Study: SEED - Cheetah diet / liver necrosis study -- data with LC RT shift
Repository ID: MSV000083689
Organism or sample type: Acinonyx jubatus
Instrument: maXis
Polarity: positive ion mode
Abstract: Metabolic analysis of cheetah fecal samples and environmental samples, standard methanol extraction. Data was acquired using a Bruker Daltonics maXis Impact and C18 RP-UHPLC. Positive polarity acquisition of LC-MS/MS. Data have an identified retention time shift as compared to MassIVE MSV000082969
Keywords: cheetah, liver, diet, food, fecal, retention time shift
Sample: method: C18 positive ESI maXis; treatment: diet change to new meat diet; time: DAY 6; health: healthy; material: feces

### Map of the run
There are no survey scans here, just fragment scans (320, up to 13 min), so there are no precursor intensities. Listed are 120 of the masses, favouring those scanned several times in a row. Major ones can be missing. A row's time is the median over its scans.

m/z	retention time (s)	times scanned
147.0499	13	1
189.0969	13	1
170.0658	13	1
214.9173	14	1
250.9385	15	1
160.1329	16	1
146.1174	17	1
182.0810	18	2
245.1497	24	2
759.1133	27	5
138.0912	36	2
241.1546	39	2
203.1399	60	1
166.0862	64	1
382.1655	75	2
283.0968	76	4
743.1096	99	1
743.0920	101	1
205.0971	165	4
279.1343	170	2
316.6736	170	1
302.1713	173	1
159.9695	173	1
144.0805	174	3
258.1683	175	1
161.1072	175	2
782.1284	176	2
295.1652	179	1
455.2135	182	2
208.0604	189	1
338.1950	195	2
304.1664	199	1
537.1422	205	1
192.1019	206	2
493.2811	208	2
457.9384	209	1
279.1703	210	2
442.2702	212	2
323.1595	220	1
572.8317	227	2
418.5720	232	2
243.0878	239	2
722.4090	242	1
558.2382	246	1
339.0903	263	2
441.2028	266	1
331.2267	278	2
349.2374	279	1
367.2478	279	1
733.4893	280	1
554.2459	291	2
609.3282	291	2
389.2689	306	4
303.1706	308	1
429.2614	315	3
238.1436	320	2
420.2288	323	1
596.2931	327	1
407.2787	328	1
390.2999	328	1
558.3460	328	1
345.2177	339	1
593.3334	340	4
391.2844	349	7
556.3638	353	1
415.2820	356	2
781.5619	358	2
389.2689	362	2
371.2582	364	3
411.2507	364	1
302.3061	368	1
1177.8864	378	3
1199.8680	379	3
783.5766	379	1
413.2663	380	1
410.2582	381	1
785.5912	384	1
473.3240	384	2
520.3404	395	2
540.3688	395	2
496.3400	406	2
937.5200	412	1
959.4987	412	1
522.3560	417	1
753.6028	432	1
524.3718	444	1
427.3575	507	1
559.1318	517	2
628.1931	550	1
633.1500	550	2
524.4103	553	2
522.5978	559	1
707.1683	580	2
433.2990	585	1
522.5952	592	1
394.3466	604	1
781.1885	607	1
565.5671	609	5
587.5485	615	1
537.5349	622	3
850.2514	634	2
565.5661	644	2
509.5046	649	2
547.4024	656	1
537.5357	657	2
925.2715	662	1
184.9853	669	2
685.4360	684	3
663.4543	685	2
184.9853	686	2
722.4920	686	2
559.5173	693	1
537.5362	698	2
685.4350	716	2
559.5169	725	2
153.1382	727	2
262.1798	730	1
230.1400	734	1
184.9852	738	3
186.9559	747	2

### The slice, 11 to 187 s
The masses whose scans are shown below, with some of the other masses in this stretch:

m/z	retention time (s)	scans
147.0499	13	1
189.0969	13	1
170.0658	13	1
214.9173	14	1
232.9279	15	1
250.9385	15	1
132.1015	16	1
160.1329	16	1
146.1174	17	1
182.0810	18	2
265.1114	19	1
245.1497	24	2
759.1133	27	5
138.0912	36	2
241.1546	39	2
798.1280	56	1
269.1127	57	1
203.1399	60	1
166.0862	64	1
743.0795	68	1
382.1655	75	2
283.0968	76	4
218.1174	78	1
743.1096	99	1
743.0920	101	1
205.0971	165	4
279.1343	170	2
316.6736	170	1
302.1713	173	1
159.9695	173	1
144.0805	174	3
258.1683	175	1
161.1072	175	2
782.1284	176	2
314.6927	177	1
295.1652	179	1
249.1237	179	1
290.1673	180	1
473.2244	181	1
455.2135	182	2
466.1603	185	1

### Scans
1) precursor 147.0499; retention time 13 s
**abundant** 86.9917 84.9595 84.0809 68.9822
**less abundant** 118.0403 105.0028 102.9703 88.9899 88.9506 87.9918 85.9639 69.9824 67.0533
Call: Losses from the precursor: C3H6 to 105.0028.

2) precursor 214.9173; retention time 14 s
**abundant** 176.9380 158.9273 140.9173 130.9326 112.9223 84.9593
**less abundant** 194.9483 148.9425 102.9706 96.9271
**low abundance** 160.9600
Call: Reads as inorganic or metal-containing ion. Confidence 0.80.

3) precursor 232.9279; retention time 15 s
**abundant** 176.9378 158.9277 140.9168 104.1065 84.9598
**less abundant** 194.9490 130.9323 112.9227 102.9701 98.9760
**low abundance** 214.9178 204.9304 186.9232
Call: Reads as inorganic or metal-containing ion. Confidence 0.80.

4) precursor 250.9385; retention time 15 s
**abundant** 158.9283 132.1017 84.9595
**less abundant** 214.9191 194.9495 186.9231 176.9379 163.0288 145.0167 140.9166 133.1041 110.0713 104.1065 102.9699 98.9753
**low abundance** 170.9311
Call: Losses from the precursor: C2H2O3 to 176.9379.

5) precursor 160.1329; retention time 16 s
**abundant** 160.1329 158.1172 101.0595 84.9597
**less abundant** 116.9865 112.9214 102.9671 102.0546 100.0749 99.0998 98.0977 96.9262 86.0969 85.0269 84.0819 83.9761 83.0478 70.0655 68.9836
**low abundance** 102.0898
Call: Ion formula C8H18NO2+; adduct and structure open. A better scan would help confirm this.

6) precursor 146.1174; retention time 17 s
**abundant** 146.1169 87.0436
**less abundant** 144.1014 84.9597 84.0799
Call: [M]+ of C7H16NO2; best candidate, uncertain: Acetylcholine, CC(=O)OCC[N+](C)(C)C. Confidence 0.57.
Structure candidates for C7H16NO2 [M]+, most likely first:
  57% Acetylcholine, CC(=O)OCC[N+](C)(C)C
  9% Deoxycarnitine, C[N+](C)(C)CCCC(=O)O
  34% none of these
Assigned peaks:
  146.1169: precursor
  87.0436: C4H7O2+
  84.0799: C5H10N+

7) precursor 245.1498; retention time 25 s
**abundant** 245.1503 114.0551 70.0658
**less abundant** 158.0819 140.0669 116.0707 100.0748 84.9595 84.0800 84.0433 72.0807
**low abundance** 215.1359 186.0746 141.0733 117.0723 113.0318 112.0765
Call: Ion formula C11H21N2O4+; adduct and structure open. A better scan would help confirm this. Confidence 0.97.
Assigned peaks:
  245.1503: precursor
  158.0819: C7H12NO3+
  116.0707: C5H10NO2+
  114.0551: C5H8NO2+
  112.0765: C6H10NO+
  100.0748: C5H10NO+
  84.0800: C5H10N+
  72.0807: C4H10N+
  70.0658: C4H8N+

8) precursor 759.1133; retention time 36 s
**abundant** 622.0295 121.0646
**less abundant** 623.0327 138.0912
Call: Small ions: 138.0912 C8H12NO+, 121.0646 C8H9O+.

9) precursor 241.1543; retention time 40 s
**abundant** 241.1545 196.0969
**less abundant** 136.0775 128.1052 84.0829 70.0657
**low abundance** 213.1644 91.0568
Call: Ion formula C12H21N2O3+; adduct and structure open. A better scan would help confirm this.

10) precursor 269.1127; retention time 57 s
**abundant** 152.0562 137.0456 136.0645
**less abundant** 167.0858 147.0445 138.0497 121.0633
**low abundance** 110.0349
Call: Best ion formula, uncertain: C12H17N2O5+. A better scan would help confirm this.

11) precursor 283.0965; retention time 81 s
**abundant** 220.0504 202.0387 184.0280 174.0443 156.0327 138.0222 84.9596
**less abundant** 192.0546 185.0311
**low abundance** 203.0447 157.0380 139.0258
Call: Probably not a sample metabolite as such: calcium adduct ion, CaC11H19N2O4+. Confidence 0.78.

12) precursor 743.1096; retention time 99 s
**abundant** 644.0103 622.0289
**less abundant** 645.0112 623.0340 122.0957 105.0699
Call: Small ions: 122.0957 C8H12N+, 105.0699 C8H9+.

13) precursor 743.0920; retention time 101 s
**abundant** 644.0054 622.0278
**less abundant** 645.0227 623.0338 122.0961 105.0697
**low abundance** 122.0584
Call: Small ions: 122.0961 C8H12N+, 105.0697 C8H9+.

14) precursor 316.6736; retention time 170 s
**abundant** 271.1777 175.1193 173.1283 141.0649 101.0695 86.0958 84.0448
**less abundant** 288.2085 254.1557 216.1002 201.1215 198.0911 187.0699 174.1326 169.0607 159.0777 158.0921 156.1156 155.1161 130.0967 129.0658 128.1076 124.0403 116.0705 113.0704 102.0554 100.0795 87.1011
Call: Small ions: 116.0705 C5H10NO2+, 113.0704 C5H9N2O+, 102.0554 C4H8NO2+, 86.0958 C5H12N+, 84.0448 C4H6NO+. Commonly read as 86.0958 (leucine or isoleucine immonium), 84.0448 (glutamate or glutamine fragment), though other structures fit.

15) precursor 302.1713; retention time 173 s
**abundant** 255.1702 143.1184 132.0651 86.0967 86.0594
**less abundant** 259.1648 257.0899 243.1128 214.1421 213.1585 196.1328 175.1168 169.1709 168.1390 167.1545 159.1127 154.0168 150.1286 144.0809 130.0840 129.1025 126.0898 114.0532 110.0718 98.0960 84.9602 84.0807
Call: Ion C13H24N3O5+, likely [M+H]+ of C13H23N3O5; structure open. Confidence 0.83. Class: Carboxylic acids and derivatives. A better scan would help confirm this.
Structure candidates for C13H23N3O5 [M+H]+, most likely first:
  8% CC(C)CC(NC(=O)CN)C(=O)N1CC(O)CC1C(=O)O
  3% CCC(C)C(NC(=O)CN)C(=O)N1CC(O)CC1C(=O)O (in silico)
  89% none of these
Assigned peaks:
  259.1648: C12H23N2O4+
  196.1328: C11H18NO2+
  168.1390: C10H18NO+
  167.1545: C10H19N2+
  159.1127: C7H15N2O2+
  144.0809: C10H10N+
  143.1184: C7H15N2O+
  132.0651: C5H10NO3+
  129.1025: C6H13N2O+
  110.0718: C5H8N3+
  98.0960: C6H12N+
  86.0967: C5H12N+
  86.0594: C4H8NO+
  84.0807: C5H10N+

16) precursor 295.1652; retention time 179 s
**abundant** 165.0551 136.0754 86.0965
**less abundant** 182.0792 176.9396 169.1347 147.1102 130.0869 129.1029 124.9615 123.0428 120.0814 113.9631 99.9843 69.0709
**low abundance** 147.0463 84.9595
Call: Ion C15H23N2O4+, likely [M+H]+ of C15H22N2O4; structure open. Confidence 0.85. Class: Carboxylic acids and derivatives. A better scan would help confirm this.
Assigned peaks:
  165.0551: C9H9O3+
  136.0754: C8H10NO+
  130.0869: C6H12NO2+
  129.1029: C6H13N2O+
  120.0814: C8H10N+
  86.0965: C5H12N+

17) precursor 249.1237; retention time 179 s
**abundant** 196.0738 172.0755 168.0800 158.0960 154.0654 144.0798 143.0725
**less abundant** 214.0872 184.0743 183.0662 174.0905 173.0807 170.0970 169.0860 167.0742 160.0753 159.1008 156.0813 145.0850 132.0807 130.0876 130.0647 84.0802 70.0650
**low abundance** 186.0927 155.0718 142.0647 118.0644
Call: Ion C13H17N2O3+, likely [M+H]+ of C13H16N2O3; structure open. Confidence 0.81.
Structure candidates for C13H16N2O3 [M+H]+, most likely first:
  26% 2-amino-3-[2-(2-hydroxyethyl)-1H-indol-3-yl]propanoic acid, NC(Cc1c(CCO)[nH]c2ccccc12)C(=O)O
  6% NC(CC12COCC1Nc1ccccc12)C(=O)O
  4% NC(CC12CCOC1Nc1ccccc12)C(=O)O
  4% NC(CC12OCCC1Nc1ccccc12)C(=O)O
  60% none of these
Assigned peaks:
  174.0905: C11H12NO+
  172.0755: C11H10NO+
  170.0970: C12H12N+
  168.0800: C12H10N+
  160.0753: C10H10NO+
  158.0960: C11H12N+
  156.0813: C11H10N+
  154.0654: C11H8N+
  144.0798: C10H10N+
  143.0725: C10H9N+•
  142.0647: C10H8N+
  132.0807: C9H10N+
  130.0647: C9H8N+
  118.0644: C8H8N+
  84.0802: C5H10N+
  70.0650: C4H8N+

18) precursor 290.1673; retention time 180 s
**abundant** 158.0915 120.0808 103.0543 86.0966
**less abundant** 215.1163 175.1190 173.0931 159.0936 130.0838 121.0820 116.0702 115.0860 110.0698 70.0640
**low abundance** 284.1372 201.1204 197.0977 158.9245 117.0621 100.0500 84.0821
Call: Small ions: 120.0808 C8H10N+, 103.0543 C8H7+, 86.0966 C5H12N+. Commonly read as 120.0808 (phenylalanine immonium), 86.0966 (leucine or isoleucine immonium), though other structures fit.

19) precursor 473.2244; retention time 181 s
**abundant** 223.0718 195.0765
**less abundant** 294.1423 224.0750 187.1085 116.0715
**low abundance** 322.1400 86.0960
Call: Best ion formula, uncertain: C20H33N4O9+. Another ion of the same compound would help confirm this. Confidence 0.63.
Assigned peaks:
  322.1400: C15H20N3O5+
  223.0718: C10H11N2O4+
  195.0765: C9H11N2O3+
  187.1085: C8H15N2O3+
  86.0960: C5H12N+

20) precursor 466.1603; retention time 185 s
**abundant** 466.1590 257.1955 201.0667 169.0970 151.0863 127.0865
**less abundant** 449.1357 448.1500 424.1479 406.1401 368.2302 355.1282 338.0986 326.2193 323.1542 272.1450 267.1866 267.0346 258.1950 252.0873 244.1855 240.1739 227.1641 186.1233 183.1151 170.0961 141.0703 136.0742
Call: Losses from the precursor: H2O to 448.1500, C2H4O2 to 406.1401. Small ions: 170.0961 C12H12N+, 169.0970 C8H13N2O2+, 141.0703 C11H9+, 127.0865 C6H11N2O+.

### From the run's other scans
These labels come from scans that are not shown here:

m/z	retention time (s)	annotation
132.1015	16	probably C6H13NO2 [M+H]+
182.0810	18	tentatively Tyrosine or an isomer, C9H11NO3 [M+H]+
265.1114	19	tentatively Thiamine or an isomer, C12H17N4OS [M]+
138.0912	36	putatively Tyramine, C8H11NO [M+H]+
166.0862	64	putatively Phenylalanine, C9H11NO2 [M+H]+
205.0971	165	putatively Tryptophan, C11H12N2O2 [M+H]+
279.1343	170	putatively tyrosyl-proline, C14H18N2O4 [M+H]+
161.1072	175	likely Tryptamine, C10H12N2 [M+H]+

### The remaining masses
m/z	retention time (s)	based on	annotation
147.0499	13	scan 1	unknown
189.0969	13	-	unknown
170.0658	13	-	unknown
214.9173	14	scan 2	probably an inorganic or metal-containing ion
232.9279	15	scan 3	probably an inorganic or metal-containing ion
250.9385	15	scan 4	unknown
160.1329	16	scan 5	probably C8H18NO2+
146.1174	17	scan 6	tentatively Acetylcholine, C7H16NO2 [M]+
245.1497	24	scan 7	probably C11H21N2O4+
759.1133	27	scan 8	unknown
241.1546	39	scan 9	probably C12H21N2O3+
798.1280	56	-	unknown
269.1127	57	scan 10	tentatively C12H17N2O5+
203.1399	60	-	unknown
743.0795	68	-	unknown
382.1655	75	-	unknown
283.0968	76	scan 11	probably a calcium adduct ion
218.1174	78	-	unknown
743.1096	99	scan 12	unknown
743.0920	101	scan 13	unknown
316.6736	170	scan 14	unknown
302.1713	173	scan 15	probably C13H23N3O5 [M+H]+
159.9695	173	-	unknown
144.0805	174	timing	probably [M+H-NH3]+ of the molecule that gives 161.1072 (likely Tryptamine)
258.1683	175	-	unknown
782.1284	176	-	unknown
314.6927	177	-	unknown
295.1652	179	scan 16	probably C15H22N2O4 [M+H]+
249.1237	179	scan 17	probably C13H16N2O3 [M+H]+
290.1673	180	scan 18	unknown
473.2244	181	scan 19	tentatively C20H33N4O9+
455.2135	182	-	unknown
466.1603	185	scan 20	unknown

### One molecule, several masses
- At 175 s, 2 masses probably come from one molecule, likely Tryptamine (C10H12N2): 161.1072 [M+H]+ and 144.0805 [M+H-NH3]+.